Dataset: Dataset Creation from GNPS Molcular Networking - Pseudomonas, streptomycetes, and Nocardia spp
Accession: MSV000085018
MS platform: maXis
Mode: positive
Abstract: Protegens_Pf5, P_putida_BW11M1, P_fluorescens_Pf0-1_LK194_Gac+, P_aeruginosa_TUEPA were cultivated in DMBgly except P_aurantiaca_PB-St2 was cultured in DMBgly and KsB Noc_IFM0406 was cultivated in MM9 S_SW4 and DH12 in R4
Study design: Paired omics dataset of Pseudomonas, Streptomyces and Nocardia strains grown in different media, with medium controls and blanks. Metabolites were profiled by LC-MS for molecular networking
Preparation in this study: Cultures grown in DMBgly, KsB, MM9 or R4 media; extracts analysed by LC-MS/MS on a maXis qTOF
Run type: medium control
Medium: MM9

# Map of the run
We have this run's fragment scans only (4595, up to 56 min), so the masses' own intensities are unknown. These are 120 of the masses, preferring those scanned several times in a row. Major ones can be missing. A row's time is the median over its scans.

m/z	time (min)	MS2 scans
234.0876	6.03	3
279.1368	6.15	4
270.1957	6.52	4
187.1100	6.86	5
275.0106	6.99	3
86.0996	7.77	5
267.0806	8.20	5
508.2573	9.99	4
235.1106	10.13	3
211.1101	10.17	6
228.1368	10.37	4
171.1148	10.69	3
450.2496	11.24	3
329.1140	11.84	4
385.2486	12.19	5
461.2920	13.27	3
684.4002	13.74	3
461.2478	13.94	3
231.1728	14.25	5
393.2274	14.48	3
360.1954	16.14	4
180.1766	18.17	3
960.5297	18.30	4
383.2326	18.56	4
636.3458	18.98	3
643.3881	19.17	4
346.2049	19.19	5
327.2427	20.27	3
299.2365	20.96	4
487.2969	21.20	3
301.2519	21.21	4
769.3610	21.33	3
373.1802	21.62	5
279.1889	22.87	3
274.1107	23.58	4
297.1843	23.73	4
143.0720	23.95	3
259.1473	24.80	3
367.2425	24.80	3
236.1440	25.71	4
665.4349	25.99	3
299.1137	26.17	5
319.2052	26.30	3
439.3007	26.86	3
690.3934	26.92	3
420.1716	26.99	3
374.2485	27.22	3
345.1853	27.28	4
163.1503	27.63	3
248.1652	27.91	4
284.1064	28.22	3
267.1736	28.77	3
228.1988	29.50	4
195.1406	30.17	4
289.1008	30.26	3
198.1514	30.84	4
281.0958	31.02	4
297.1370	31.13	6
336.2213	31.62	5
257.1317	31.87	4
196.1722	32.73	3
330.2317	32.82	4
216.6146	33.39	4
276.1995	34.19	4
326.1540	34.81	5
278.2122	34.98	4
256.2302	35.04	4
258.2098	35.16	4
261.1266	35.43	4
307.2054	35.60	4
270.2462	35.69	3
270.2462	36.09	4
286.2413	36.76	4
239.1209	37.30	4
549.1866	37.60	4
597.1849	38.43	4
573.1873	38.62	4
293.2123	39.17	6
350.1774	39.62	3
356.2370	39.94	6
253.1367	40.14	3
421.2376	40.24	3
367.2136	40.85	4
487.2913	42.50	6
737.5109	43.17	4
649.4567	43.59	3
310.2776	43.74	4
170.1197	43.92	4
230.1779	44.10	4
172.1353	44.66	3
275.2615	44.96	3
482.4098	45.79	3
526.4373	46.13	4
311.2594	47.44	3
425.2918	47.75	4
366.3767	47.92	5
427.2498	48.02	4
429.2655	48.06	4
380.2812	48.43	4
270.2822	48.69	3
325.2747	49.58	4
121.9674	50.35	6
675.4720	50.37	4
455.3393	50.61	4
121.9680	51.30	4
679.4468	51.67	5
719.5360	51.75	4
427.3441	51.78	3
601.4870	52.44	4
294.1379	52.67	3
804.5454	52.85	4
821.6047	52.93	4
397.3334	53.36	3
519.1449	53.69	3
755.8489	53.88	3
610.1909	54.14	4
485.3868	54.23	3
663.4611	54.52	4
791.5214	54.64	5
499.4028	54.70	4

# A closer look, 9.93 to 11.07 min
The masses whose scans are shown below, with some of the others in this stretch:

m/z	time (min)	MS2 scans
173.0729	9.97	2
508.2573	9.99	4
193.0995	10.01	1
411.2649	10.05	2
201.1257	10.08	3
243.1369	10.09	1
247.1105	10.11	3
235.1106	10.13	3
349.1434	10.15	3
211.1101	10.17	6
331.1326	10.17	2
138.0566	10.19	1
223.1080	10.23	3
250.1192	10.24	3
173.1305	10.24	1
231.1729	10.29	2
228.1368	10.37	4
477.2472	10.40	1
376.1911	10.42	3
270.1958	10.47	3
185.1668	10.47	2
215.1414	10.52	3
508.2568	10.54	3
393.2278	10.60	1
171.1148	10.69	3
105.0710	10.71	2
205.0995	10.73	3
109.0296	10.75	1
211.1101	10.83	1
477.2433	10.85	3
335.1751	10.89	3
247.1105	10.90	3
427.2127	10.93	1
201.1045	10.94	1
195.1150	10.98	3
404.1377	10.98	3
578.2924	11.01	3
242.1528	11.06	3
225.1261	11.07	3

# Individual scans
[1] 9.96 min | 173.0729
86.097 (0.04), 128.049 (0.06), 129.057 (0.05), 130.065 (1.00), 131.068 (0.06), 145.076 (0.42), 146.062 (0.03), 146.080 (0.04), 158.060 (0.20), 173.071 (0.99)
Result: C10H9N2O+; most likely C10H8N2O as [M+H]+. No structure assigned.
Annotated peaks:
m/z 128.049 C9H6N+ (CH3NO lost)
m/z 130.065 C9H8N+ (HNCO lost)
m/z 145.076 C9H9N2+ (CO lost)
m/z 173.071 C10H9N2O+ precursor

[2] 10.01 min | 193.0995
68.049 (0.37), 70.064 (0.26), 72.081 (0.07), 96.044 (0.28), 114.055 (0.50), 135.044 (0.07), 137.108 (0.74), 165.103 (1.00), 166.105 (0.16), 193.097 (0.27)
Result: Ion formula C10H13N2O2+; adduct and structure open.
Annotated peaks:
m/z 68.049 C4H6N+
m/z 70.064 C4H8N+
m/z 72.081 C4H10N+
m/z 96.044 C5H6NO+ (C5H7NO lost)
m/z 114.055 C5H8NO2+ (C5H5N lost)
m/z 135.044 C8H7O2+ (C2H6N2 lost)
m/z 137.108 C8H13N2+ (C2O2 lost)
m/z 165.103 C9H13N2O+ (CO lost)
Ranked candidates for C10H12N2O2 [M+H]+:
O=C1C2CCCN2C(=O)C2=CCCN12 (in silico), p=0.11
not listed, p=0.89

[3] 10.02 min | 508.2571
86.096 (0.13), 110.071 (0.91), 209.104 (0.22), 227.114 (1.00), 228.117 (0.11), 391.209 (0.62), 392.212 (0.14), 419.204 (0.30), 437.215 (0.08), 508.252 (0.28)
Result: C22H34N7O7+; most likely C22H33N7O7 as [M+H]+. No structure assigned. Likely class: Polypeptides.
Annotated peaks:
m/z 86.096 C5H12N+
m/z 110.071 C5H8N3+
m/z 209.104 C9H13N4O2+
m/z 227.114 C9H15N4O3+
m/z 391.209 C18H27N6O4+
m/z 419.204 C19H27N6O5+ (C3H7NO2 lost)
m/z 437.215 C19H29N6O6+ (C3H5NO lost)
m/z 508.252 C22H34N7O7+ precursor
Ranked candidates for C22H33N7O7 [M+H]+:
CC(C)CC(NC(=O)CNC(=O)C1CCC(=O)N1)C(=O)NC(Cc1cnc[nH]1)C(=O)NC(C)C(=O)O (in silico), p=0.12
CCC(C)C(NC(=O)CNC(=O)C1CCC(=O)N1)C(=O)NC(Cc1cnc[nH]1)C(=O)NC(C)C(=O)O (in silico), p=0.07
not listed, p=0.81

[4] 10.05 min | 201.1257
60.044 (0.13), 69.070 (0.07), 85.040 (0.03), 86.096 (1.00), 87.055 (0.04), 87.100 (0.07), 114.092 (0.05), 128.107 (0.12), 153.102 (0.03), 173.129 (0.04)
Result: Ion formula C9H17N2O3+; adduct and structure open.
Annotated peaks:
m/z 60.044 C2H6NO+
m/z 69.070 C5H9+
m/z 86.096 C5H12N+
m/z 87.055 C3H7N2O+
m/z 114.092 C6H12NO+ (C3H5NO2 lost)
m/z 128.107 C7H14NO+ (C2H3NO2 lost)
m/z 173.129 C8H17N2O2+ (CO lost)

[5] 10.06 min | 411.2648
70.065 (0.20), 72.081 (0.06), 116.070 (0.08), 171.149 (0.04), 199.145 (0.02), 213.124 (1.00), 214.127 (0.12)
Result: [M+H]+ of C20H34N4O5; probably CC(C)C(N)C(=O)NC(C(=O)N1CCCC1C(=O)N1CCCC1C(=O)O)C(C)C or a near isomer. Likely class: Polypeptides.
Annotated peaks:
m/z 70.065 C4H8N+
m/z 72.081 C4H10N+
m/z 116.070 C5H10NO2+
m/z 213.124 C10H17N2O3+

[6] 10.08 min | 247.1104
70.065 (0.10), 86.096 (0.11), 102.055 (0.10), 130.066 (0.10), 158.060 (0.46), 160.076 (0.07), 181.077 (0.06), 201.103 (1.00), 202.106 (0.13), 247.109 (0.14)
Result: C13H15N2O3+; most likely C13H14N2O3 as [M+H]+. No structure assigned. Likely class: Carboxylic acids and derivatives.
Annotated peaks:
m/z 70.065 C4H8N+
m/z 102.055 C4H8NO2+
m/z 130.066 C9H8N+
m/z 158.060 C10H8NO+ (C3H7NO2 lost)
m/z 160.076 C10H10NO+ (C3H5NO2 lost)
m/z 181.077 C12H9N2+
m/z 201.103 C12H13N2O+ (CH2O2 lost)
m/z 247.109 C13H15N2O3+ precursor
Ranked candidates for C13H14N2O3 [M+H]+:
CC1NC(C(=O)O)CC12C(=O)Nc1ccccc12 (in silico), p=0.13
not listed, p=0.87

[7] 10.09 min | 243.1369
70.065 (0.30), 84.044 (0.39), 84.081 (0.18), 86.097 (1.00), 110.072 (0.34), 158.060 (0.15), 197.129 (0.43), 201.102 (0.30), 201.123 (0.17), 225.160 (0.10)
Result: C11H19N2O4+; most likely C11H18N2O4 as [M+H]+. No structure assigned.
Annotated peaks:
m/z 70.065 C4H8N+
m/z 84.044 C4H6NO+
m/z 84.081 C5H10N+
m/z 86.097 C5H12N+
m/z 158.060 C10H8NO+
m/z 197.129 C10H17N2O2+ (CH2O2 lost)
m/z 201.123 C9H17N2O3+ (C2H2O lost)

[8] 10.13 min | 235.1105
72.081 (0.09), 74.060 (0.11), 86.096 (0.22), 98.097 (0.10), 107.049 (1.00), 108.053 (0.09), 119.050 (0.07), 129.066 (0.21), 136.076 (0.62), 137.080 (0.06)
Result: [M+H]+ of C12H14N2O3; a weak lead is cyclo(L-Tyr-Ala), CC1NC(=O)C(Cc2ccc(O)cc2)NC1=O or something close to it. Likely class: Carboxylic acids and derivatives.
Annotated peaks:
m/z 72.081 C4H10N+
m/z 74.060 C3H8NO+
m/z 98.097 C6H12N+
m/z 107.049 C7H7O+
m/z 119.050 C8H7O+
m/z 129.066 C5H9N2O2+
m/z 136.076 C8H10NO+ (C4H5NO2 lost)

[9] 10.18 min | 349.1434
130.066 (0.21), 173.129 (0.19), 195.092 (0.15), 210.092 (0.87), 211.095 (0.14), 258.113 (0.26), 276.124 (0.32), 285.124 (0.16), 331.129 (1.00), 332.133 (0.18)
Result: C17H21N2O6+; most likely C17H20N2O6 as [M+H]+. No structure assigned.
Annotated peaks:
m/z 130.066 C9H8N+
m/z 195.092 C13H11N2+
m/z 210.092 C14H12NO+
m/z 258.113 C15H16NO3+ (C2H5NO3 lost)
m/z 276.124 C15H18NO4+ (C2H3NO2 lost)
m/z 285.124 C16H17N2O3+ (CH2O2 + H2O lost)
m/z 331.129 C17H19N2O5+ (H2O lost)

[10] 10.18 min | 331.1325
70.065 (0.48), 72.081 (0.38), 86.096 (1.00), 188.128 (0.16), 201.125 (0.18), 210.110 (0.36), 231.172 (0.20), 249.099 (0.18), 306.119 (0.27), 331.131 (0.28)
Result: Ion formula probably C17H19N2O5+. Another ion of the same compound would help confirm this.
Annotated peaks:
m/z 70.065 C4H8N+
m/z 72.081 C4H10N+
m/z 86.096 C5H12N+
m/z 249.099 C13H15NO4+•
m/z 331.131 C17H19N2O5+ precursor

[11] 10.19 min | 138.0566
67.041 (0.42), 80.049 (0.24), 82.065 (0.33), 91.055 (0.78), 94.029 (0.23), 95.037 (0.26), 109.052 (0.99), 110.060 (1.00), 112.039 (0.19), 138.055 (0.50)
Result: Ion formula C7H8NO2+; adduct and structure open.
Annotated peaks:
m/z 80.049 C5H6N+ (C2H2O2 lost)
m/z 82.065 C5H8N+ (C2O2 lost)
m/z 94.029 C5H4NO+ (C2H4O lost)
m/z 95.037 C5H5NO+•
m/z 109.052 C6H7NO+•
m/z 110.060 C6H8NO+ (CO lost)
m/z 112.039 C5H6NO2+ (C2H2 lost)
m/z 138.055 C7H8NO2+ precursor

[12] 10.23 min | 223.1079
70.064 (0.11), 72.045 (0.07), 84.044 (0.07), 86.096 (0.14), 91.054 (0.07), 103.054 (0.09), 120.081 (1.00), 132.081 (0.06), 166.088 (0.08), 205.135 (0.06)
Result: Small ions: 132.081 C9H10N+, 120.081 C8H10N+, 103.054 C8H7+, 91.054 C7H7+, 86.096 C5H12N+, 72.045 C3H6NO+. Often a marker: 120.081 (phenylalanine immonium); isomers are possible. No formula scored well. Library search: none.

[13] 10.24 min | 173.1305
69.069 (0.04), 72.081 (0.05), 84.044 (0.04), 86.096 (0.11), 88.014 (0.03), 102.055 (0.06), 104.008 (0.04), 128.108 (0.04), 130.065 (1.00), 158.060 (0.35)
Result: Ion formula probably C8H17N2O2+. This spectrum alone may not be enough to confirm it. Much of the strong signal is not assigned to this ion.

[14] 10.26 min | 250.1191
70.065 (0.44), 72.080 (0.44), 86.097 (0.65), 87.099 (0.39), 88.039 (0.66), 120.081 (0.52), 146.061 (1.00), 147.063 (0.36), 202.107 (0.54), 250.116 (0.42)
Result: Ion formula C10H17N3NaO3+; adduct and structure open. Likely class: Carboxylic acids and derivatives. Another ion of the same compound would help confirm this.
Annotated peaks:
m/z 70.065 C4H8N+
m/z 72.080 C4H10N+
m/z 86.097 C5H12N+
m/z 88.039 C3H6NO2+
m/z 120.081 C8H10N+
m/z 146.061 C9H8NO+
m/z 250.116 C10H17N3NaO3+ precursor

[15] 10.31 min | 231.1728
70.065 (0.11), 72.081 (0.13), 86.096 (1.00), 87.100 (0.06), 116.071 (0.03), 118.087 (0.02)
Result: [M+H]+ of C11H22N2O3; a weak lead is H-Ile-Val-OH, CCC(C)C(N)C(=O)NC(C(=O)O)C(C)C or something close to it. Likely class: Carboxylic acids and derivatives.
Annotated peaks:
m/z 70.065 C4H8N+
m/z 72.081 C4H10N+
m/z 86.096 C5H12N+
Ranked candidates for C11H22N2O3 [M+H]+:
H-Ile-Val-OH, CCC(C)C(N)C(=O)NC(C(=O)O)C(C)C, p=0.26
Leucylvaline, CC(C)CC(N)C(=O)NC(C(=O)O)C(C)C, p=0.06
not listed, p=0.68

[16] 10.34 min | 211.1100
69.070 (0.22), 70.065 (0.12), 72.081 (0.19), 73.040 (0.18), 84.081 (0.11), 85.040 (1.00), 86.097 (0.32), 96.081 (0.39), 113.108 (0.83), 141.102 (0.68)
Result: Ion formula C10H15N2O3+; adduct and structure open. Likely class: Carboxylic acids and derivatives.
Annotated peaks:
m/z 69.070 C5H9+
m/z 70.065 C4H8N+
m/z 72.081 C4H10N+
m/z 73.040 C2H5N2O+
m/z 84.081 C5H10N+
m/z 85.040 C3H5N2O+
m/z 86.097 C5H12N+
m/z 96.081 C6H10N+
m/z 113.108 C6H13N2+ (C4H2O3 lost)
m/z 141.102 C7H13N2O+ (C3H2O2 lost)

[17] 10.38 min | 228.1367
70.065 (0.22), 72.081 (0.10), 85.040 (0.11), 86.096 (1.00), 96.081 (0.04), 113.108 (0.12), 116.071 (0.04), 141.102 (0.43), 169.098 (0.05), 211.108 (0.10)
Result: Ion formula C10H18N3O3+; adduct and structure open. Likely class: Carboxylic acids and derivatives.
Annotated peaks:
m/z 70.065 C4H8N+
m/z 72.081 C4H10N+
m/z 85.040 C3H5N2O+
m/z 86.096 C5H12N+
m/z 96.081 C6H10N+
m/z 113.108 C6H13N2+
m/z 116.071 C5H10NO2+
m/z 141.102 C7H13N2O+ (C3H5NO2 lost)
m/z 169.098 C8H13N2O2+ (C2H5NO lost)
m/z 211.108 C10H15N2O3+ (NH3 lost)
Ranked candidates for C10H17N3O3 [M+H]+:
CC(C)CC1NC(=O)C(CC(N)=O)NC1=O, p=0.07
Cordycedipeptide A, CCC(C)C1NC(=O)C(CC(N)=O)NC1=O, p=0.06
not listed, p=0.87

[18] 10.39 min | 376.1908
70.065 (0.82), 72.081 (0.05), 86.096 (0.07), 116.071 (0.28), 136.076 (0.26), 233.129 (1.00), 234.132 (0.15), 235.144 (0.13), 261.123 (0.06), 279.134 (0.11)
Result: C19H26N3O5+; most likely C19H25N3O5 as [M+H]+. No structure assigned.
Annotated peaks:
m/z 70.065 C4H8N+
m/z 72.081 C4H10N+
m/z 86.096 C5H12N+
m/z 116.071 C5H10NO2+
m/z 136.076 C8H10NO+
m/z 233.129 C13H17N2O2+
m/z 235.144 C13H19N2O2+
m/z 261.123 C14H17N2O3+
m/z 279.134 C14H19N2O4+ (C5H7NO lost)
Ranked candidates for C19H25N3O5 [M+H]+:
Pro-Tyr-Pro, O=C(NC(Cc1ccc(O)cc1)C(=O)N1CCCC1C(=O)O)C1CCCN1, p=0.46
Tyr-Pro-Pro, NC(Cc1ccc(O)cc1)C(=O)N1CCCC1C(=O)N1CCCC1C(=O)O, p=0.06
not listed, p=0.48

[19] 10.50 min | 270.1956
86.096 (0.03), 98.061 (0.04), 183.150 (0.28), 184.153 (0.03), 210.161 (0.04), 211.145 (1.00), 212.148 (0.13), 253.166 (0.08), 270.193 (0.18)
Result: [M+H]+ of C12H23N5O2; a weak lead is cyclo(L-Leu-Arg), CC(C)CC1NC(=O)C(CCCNC(=N)N)NC1=O or something close to it. Likely class: Carboxylic acids and derivatives.
Annotated peaks:
m/z 98.061 C5H8NO+
m/z 183.150 C10H19N2O+ (C2H5N3O lost)
m/z 210.161 C11H20N3O+ (CH4N2O lost)
m/z 211.145 C11H19N2O2+ (CH5N3 lost)
m/z 253.166 C12H21N4O2+ (NH3 lost)
m/z 270.193 C12H24N5O2+ precursor
Ranked candidates for C12H23N5O2 [M+H]+:
cyclo(L-Leu-Arg), CC(C)CC1NC(=O)C(CCCNC(=N)N)NC1=O, p=0.20
CCC(C)C1NC(=O)C(CCCNC(=N)N)NC1=O (in silico), p=0.08
not listed, p=0.72

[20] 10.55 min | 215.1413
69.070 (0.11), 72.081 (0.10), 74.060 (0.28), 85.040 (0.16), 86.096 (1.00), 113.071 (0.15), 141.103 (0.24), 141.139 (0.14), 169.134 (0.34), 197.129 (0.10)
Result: C10H19N2O3+; most likely C10H18N2O3 as [M+H]+. No structure assigned.
Annotated peaks:
m/z 69.070 C5H9+
m/z 72.081 C4H10N+
m/z 74.060 C3H8NO+
m/z 85.040 C3H5N2O+
m/z 86.096 C5H12N+
m/z 113.071 C5H9N2O+
m/z 141.103 C7H13N2O+ (C3H6O2 lost)
m/z 141.139 C8H17N2+ (C2H2O3 lost)
m/z 169.134 C9H17N2O+ (CH2O2 lost)
m/z 197.129 C10H17N2O2+ (H2O lost)

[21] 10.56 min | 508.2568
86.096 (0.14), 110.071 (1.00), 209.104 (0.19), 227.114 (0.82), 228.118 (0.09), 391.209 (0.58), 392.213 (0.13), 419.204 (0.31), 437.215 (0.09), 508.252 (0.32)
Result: C22H34N7O7+; most likely C22H33N7O7 as [M+H]+. No structure assigned. Likely class: Polypeptides.
Annotated peaks:
m/z 86.096 C5H12N+
m/z 110.071 C5H8N3+
m/z 209.104 C9H13N4O2+
m/z 227.114 C9H15N4O3+
m/z 391.209 C18H27N6O4+
m/z 419.204 C19H27N6O5+ (C3H7NO2 lost)
m/z 437.215 C19H29N6O6+ (C3H5NO lost)
m/z 508.252 C22H34N7O7+ precursor
Ranked candidates for C22H33N7O7 [M+H]+:
CC(C)CC(NC(=O)CNC(=O)C1CCC(=O)N1)C(=O)NC(Cc1cnc[nH]1)C(=O)NC(C)C(=O)O (in silico), p=0.12
CCC(C)C(NC(=O)CNC(=O)C1CCC(=O)N1)C(=O)NC(Cc1cnc[nH]1)C(=O)NC(C)C(=O)O (in silico), p=0.07
not listed, p=0.81

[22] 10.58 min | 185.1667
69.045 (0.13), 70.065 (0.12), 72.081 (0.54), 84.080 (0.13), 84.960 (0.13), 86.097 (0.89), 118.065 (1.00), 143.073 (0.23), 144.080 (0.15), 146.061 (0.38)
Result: Ion formula probably C10H21N2O+. Much of the strong signal is not assigned to this ion.

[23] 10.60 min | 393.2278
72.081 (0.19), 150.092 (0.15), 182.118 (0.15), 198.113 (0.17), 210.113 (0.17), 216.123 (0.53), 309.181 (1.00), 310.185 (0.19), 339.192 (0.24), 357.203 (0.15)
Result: C17H33N2O8+; most likely C17H32N2O8 as [M+H]+. No structure assigned. Likely class: Carboxylic acids and derivatives.
Annotated peaks:
m/z 72.081 C4H10N+
m/z 150.092 C9H12NO+
m/z 182.118 C10H16NO2+
m/z 198.113 C10H16NO3+
m/z 210.113 C11H16NO3+
m/z 216.123 C10H18NO4+
m/z 309.181 C16H25N2O4+
m/z 339.192 C17H27N2O5+ (3 H2O lost)
m/z 357.203 C17H29N2O6+ (2 H2O lost)

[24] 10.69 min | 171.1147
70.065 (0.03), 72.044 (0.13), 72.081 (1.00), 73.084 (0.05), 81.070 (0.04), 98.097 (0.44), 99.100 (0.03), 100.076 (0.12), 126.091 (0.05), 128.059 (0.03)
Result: Ion formula C8H15N2O2+; adduct and structure open.
Annotated peaks:
m/z 72.044 C3H6NO+ (C5H9NO lost)
m/z 72.081 C4H10N+ (C4H5NO2 lost)
m/z 81.070 C6H9+ (C2H6N2O2 lost)
m/z 98.097 C6H12N+ (C2H3NO2 lost)
m/z 100.076 C5H10NO+ (C3H5NO lost)
m/z 126.091 C7H12NO+ (CH3NO lost)

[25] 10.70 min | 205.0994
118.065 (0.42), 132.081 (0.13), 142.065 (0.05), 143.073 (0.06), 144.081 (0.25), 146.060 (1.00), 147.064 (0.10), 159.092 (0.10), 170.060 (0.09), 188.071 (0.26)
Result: Likely Tryptophan, NC(Cc1c[nH]c2ccccc12)C(=O)O (C11H12N2O2, [M+H]+). Likely class: Indoles and derivatives.
Annotated peaks:
m/z 118.065 C8H8N+ from *c1c[nH]c2ccccc12
m/z 132.081 C9H10N+ from *Cc1c[nH]c2ccccc12
m/z 142.065 C10H8N+ (CH5NO2 lost)
m/z 144.081 C10H10N+ (CH3NO2 lost)
m/z 146.060 C9H8NO+ (C2H5NO lost)
m/z 159.092 C10H11N2+ tryptophan immonium
m/z 170.060 C11H8NO+ (H2O + NH3 lost)
m/z 188.071 C11H10NO2+ (NH3 lost)
Ranked candidates for C11H12N2O2 [M+H]+:
Tryptophan, NC(Cc1c[nH]c2ccccc12)C(=O)O, p=0.82
not listed, p=0.18

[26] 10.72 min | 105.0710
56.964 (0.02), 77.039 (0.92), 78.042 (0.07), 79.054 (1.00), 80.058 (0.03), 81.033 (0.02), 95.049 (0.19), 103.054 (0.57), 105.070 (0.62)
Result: Ion formula C8H9+; adduct and structure open.
Annotated peaks:
m/z 77.039 C6H5+ (C2H4 lost)
m/z 79.054 C6H7+ (C2H2 lost)
m/z 105.070 C8H9+ precursor

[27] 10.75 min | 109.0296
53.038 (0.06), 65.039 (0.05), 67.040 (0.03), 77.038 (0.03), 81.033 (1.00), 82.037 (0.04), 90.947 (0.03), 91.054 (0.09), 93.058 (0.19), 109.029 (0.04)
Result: C6H5O2+; most likely C6H4O2 as [M+H]+. No structure assigned.
Annotated peaks:
m/z 53.038 C4H5+ (C2O2 lost)
m/z 65.039 C5H5+ (CO2 lost)
m/z 81.033 C5H5O+ (CO lost)
m/z 109.029 C6H5O2+ precursor

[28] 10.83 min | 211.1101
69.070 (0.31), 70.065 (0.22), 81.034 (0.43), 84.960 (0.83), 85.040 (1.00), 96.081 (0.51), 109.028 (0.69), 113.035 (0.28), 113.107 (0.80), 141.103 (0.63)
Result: Ion formula probably C10H15N2O3+.
Annotated peaks:
m/z 69.070 C5H9+
m/z 70.065 C4H8N+
m/z 81.034 C5H5O+
m/z 85.040 C3H5N2O+
m/z 96.081 C6H10N+
m/z 109.028 C6H5O2+
m/z 113.035 C4H5N2O2+ (C6H10O lost)
m/z 113.107 C6H13N2+ (C4H2O3 lost)
m/z 141.103 C7H13N2O+ (C3H2O2 lost)

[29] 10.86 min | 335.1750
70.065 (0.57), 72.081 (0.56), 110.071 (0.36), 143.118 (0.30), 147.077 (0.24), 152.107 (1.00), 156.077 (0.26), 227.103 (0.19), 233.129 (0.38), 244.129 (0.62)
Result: Ion formula probably C16H23N4O4+.
Annotated peaks:
m/z 70.065 C4H8N+
m/z 72.081 C4H10N+
m/z 110.071 C5H8N3+
m/z 143.118 C7H15N2O+
m/z 147.077 C5H11N2O3+
m/z 152.107 C9H14NO+
m/z 156.077 C6H10N3O2+
m/z 227.103 C10H15N2O4+
m/z 233.129 C13H17N2O2+
m/z 244.129 C10H18N3O4+ (C6H5N lost)

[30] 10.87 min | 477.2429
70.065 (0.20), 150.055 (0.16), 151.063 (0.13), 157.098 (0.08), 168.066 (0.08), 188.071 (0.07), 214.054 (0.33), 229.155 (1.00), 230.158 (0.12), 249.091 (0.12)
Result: Ion formula C20H37N4O7S+; adduct and structure open. Likely class: Polypeptides.
Annotated peaks:
m/z 70.065 C4H8N+
m/z 150.055 C8H8NO2+
m/z 151.063 C8H9NO2+•
m/z 157.098 C7H13N2O2+
m/z 168.066 C8H10NO3+
m/z 188.071 C11H10NO2+
m/z 214.054 C9H12NO3S+
m/z 229.155 C11H21N2O3+

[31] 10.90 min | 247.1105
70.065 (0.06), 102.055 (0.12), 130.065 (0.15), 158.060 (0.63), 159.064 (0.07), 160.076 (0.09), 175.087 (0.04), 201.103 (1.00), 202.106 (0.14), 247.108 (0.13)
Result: C13H15N2O3+; most likely C13H14N2O3 as [M+H]+. No structure assigned. Likely class: Carboxylic acids and derivatives.
Annotated peaks:
m/z 70.065 C4H8N+
m/z 102.055 C4H8NO2+
m/z 130.065 C9H8N+
m/z 158.060 C10H8NO+ (C3H7NO2 lost)
m/z 160.076 C10H10NO+ (C3H5NO2 lost)
m/z 175.087 C10H11N2O+ (C3H4O2 lost)
m/z 201.103 C12H13N2O+ (CH2O2 lost)
m/z 247.108 C13H15N2O3+ precursor
Ranked candidates for C13H14N2O3 [M+H]+:
CC1NC(C(=O)O)CC12C(=O)Nc1ccccc12 (in silico), p=0.10
CC1NC(C)C2(OC1=O)C(=O)Nc1ccccc12 (in silico), p=0.03
not listed, p=0.87

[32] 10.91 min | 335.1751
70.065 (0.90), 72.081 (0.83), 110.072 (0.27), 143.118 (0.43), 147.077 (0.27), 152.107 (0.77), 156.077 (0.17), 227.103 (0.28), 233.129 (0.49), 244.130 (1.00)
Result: Ion formula probably C16H23N4O4+.
Annotated peaks:
m/z 70.065 C4H8N+
m/z 72.081 C4H10N+
m/z 110.072 C5H8N3+
m/z 143.118 C7H15N2O+
m/z 147.077 C5H11N2O3+
m/z 152.107 C9H14NO+
m/z 156.077 C6H10N3O2+
m/z 227.103 C10H15N2O4+
m/z 233.129 C13H17N2O2+
m/z 244.130 C10H18N3O4+ (C6H5N lost)

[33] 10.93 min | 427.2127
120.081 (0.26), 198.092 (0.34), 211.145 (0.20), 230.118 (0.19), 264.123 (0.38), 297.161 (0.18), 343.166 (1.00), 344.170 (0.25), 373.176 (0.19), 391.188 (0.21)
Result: C20H31N2O8+; most likely C20H30N2O8 as [M+H]+. No structure assigned. Likely class: Carboxylic acids and derivatives.
Annotated peaks:
m/z 120.081 C8H10N+
m/z 198.092 C13H12NO+
m/z 211.145 C11H19N2O2+
m/z 230.118 C14H16NO2+
m/z 264.123 C14H18NO4+
m/z 297.161 C18H21N2O2+
m/z 343.166 C19H23N2O4+
m/z 373.176 C20H25N2O5+ (3 H2O lost)
m/z 391.188 C20H27N2O6+ (2 H2O lost)
Ranked candidates for C20H30N2O8 [M+H]+:
CC(C)C(NC(=O)C(Cc1ccccc1)NCC(=O)C(O)C(O)C(O)CO)C(=O)O (in silico), p=0.13
not listed, p=0.87

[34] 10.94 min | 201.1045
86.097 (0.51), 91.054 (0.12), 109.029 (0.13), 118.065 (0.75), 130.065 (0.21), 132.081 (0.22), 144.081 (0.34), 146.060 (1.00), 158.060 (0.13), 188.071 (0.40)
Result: Ion formula probably C12H13N2O+.
Annotated peaks:
m/z 91.054 C7H7+
m/z 118.065 C8H8N+ (C4H5NO lost)
m/z 130.065 C9H8N+ (C3H5NO lost)
m/z 132.081 C9H10N+ (C3H3NO lost)
m/z 144.081 C10H10N+ (C2H3NO lost)
m/z 146.060 C9H8NO+ (C3H5N lost)
m/z 158.060 C10H8NO+ (C2H5N lost)

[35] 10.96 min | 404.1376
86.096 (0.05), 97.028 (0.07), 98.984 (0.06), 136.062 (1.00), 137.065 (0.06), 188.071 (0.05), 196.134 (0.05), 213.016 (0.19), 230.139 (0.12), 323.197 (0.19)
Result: [M+H]+ of C14H22N5O7P; a weak lead is B-Factor, CCCCOP(=O)(O)OC1C(CO)OC(n2cnc3c(N)ncnc32)C1O or something close to it.
Annotated peaks:
m/z 86.096 C5H12N+
m/z 97.028 C5H5O2+
m/z 98.984 H4O4P+
m/z 136.062 C5H6N5+
m/z 188.071 C11H10NO2+
m/z 196.134 C11H18NO2+
m/z 213.016 C5H10O7P+
m/z 230.139 C11H20NO4+
Ranked candidates for C14H22N5O7P [M+H]+:
B-Factor, CCCCOP(=O)(O)OC1C(CO)OC(n2cnc3c(N)ncnc32)C1O, p=0.25
not listed, p=0.75

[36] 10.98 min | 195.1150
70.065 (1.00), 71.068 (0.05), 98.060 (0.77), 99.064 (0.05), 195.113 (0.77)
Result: Ion formula C10H15N2O2+; adduct and structure open.
Annotated peaks:
m/z 70.065 C4H8N+
m/z 98.060 C5H8NO+ (C5H7NO lost)
m/z 195.113 C10H15N2O2+ precursor

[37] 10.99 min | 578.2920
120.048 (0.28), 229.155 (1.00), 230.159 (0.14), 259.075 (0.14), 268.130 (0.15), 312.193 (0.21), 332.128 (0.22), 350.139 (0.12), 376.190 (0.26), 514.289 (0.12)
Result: Ion formula probably C24H44N5O9S+.
Annotated peaks:
m/z 120.048 C4H10NOS+
m/z 229.155 C11H21N2O3+
m/z 268.130 C12H18N3O4+
m/z 312.193 C15H26N3O4+
m/z 332.128 C13H22N3O5S+
m/z 350.139 C13H24N3O6S+
m/z 376.190 C16H30N3O5S+
m/z 514.289 C23H40N5O8+ (CH4OS lost)

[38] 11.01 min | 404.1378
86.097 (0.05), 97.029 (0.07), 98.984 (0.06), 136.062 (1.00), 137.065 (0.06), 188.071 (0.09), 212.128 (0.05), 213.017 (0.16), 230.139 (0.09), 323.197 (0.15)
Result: [M+H]+ of C14H22N5O7P; a weak lead is B-Factor, CCCCOP(=O)(O)OC1C(CO)OC(n2cnc3c(N)ncnc32)C1O or something close to it. Likely class: Purine nucleotides.
Annotated peaks:
m/z 86.097 C5H12N+
m/z 97.029 C5H5O2+
m/z 98.984 H4O4P+
m/z 136.062 C5H6N5+
m/z 188.071 C11H10NO2+
m/z 212.128 C11H18NO3+
Ranked candidates for C14H22N5O7P [M+H]+:
B-Factor, CCCCOP(=O)(O)OC1C(CO)OC(n2cnc3c(N)ncnc32)C1O, p=0.25
not listed, p=0.75

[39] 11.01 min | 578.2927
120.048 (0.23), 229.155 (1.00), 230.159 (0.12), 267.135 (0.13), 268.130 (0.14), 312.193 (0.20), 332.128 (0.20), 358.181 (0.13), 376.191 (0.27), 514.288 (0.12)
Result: Ion formula probably C24H44N5O9S+.
Annotated peaks:
m/z 120.048 C4H10NOS+
m/z 229.155 C11H21N2O3+
m/z 267.135 C13H19N2O4+
m/z 268.130 C12H18N3O4+
m/z 312.193 C15H26N3O4+
m/z 332.128 C13H22N3O5S+
m/z 358.181 C16H28N3O4S+
m/z 376.191 C16H30N3O5S+
m/z 514.288 C23H40N5O8+ (CH4OS lost)

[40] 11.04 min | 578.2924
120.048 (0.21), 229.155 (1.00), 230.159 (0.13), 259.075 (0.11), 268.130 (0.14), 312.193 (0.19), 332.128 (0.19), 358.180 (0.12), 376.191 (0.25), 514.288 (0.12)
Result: Ion formula probably C24H44N5O9S+.
Annotated peaks:
m/z 120.048 C4H10NOS+
m/z 229.155 C11H21N2O3+
m/z 268.130 C12H18N3O4+
m/z 312.193 C15H26N3O4+
m/z 332.128 C13H22N3O5S+
m/z 358.180 C16H28N3O4S+
m/z 376.191 C16H30N3O5S+
m/z 514.288 C23H40N5O8+ (CH4OS lost)

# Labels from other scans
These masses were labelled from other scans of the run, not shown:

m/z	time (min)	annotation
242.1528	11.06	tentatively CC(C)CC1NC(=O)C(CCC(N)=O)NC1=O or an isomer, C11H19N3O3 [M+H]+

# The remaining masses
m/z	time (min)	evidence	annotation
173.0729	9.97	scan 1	probably C10H8N2O [M+H]+
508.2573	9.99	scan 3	probably C22H33N7O7 [M+H]+
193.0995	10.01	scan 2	C10H13N2O2+
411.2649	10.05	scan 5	likely CC(C)C(N)C(=O)NC(C(=O)N1CCCC1C(=O)N1CCCC1C(=O)O)C(C)C or an isomer, C20H34N4O5 [M+H]+
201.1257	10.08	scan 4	C9H17N2O3+
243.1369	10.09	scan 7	probably C11H18N2O4 [M+H]+
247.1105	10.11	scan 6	probably C13H14N2O3 [M+H]+
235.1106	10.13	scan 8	tentatively cyclo(L-Tyr-Ala) or an isomer, C12H14N2O3 [M+H]+
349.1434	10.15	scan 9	probably C17H20N2O6 [M+H]+
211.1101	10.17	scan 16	C10H15N2O3+
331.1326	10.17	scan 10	tentatively C17H19N2O5+
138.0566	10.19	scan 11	C7H8NO2+
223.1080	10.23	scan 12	no label
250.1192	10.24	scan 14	probably C10H17N3NaO3+
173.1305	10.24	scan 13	tentatively C8H17N2O2+ (the spectrum may be mixed)
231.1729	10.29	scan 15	tentatively H-Ile-Val-OH or an isomer, C11H22N2O3 [M+H]+
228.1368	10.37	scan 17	C10H18N3O3+
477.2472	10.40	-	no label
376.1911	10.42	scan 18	probably C19H25N3O5 [M+H]+
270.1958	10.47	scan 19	tentatively cyclo(L-Leu-Arg) or an isomer, C12H23N5O2 [M+H]+
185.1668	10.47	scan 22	tentatively C10H21N2O+ (the spectrum may be mixed)
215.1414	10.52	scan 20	probably C10H18N2O3 [M+H]+
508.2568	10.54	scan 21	probably C22H33N7O7 [M+H]+
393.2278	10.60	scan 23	probably C17H32N2O8 [M+H]+
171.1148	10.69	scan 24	C8H15N2O2+
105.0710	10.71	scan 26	C8H9+
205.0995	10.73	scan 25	likely Tryptophan, C11H12N2O2 [M+H]+
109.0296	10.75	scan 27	probably C6H4O2 [M+H]+
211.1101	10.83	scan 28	tentatively C10H15N2O3+
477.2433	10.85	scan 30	C20H37N4O7S+
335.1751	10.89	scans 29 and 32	tentatively C16H23N4O4+
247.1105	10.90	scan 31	probably C13H14N2O3 [M+H]+
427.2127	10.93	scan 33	probably C20H30N2O8 [M+H]+
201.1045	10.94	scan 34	tentatively C12H13N2O+
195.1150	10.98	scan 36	C10H15N2O2+
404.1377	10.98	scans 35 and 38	tentatively B-Factor or an isomer, C14H22N5O7P [M+H]+
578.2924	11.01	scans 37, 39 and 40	tentatively C24H44N5O9S+
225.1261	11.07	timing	probably [M+H-NH3]+ of the molecule that gives 242.1528 (tentatively CC(C)CC1NC(=O)C(CCC(N)=O)NC1=O or an isomer)

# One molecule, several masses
- At 11.06 min, 2 masses probably come from one molecule, tentatively CC(C)CC1NC(=O)C(CCC(N)=O)NC1=O or an isomer (C11H19N3O3): 242.1528 [M+H]+ and 225.1261 [M+H-NH3]+.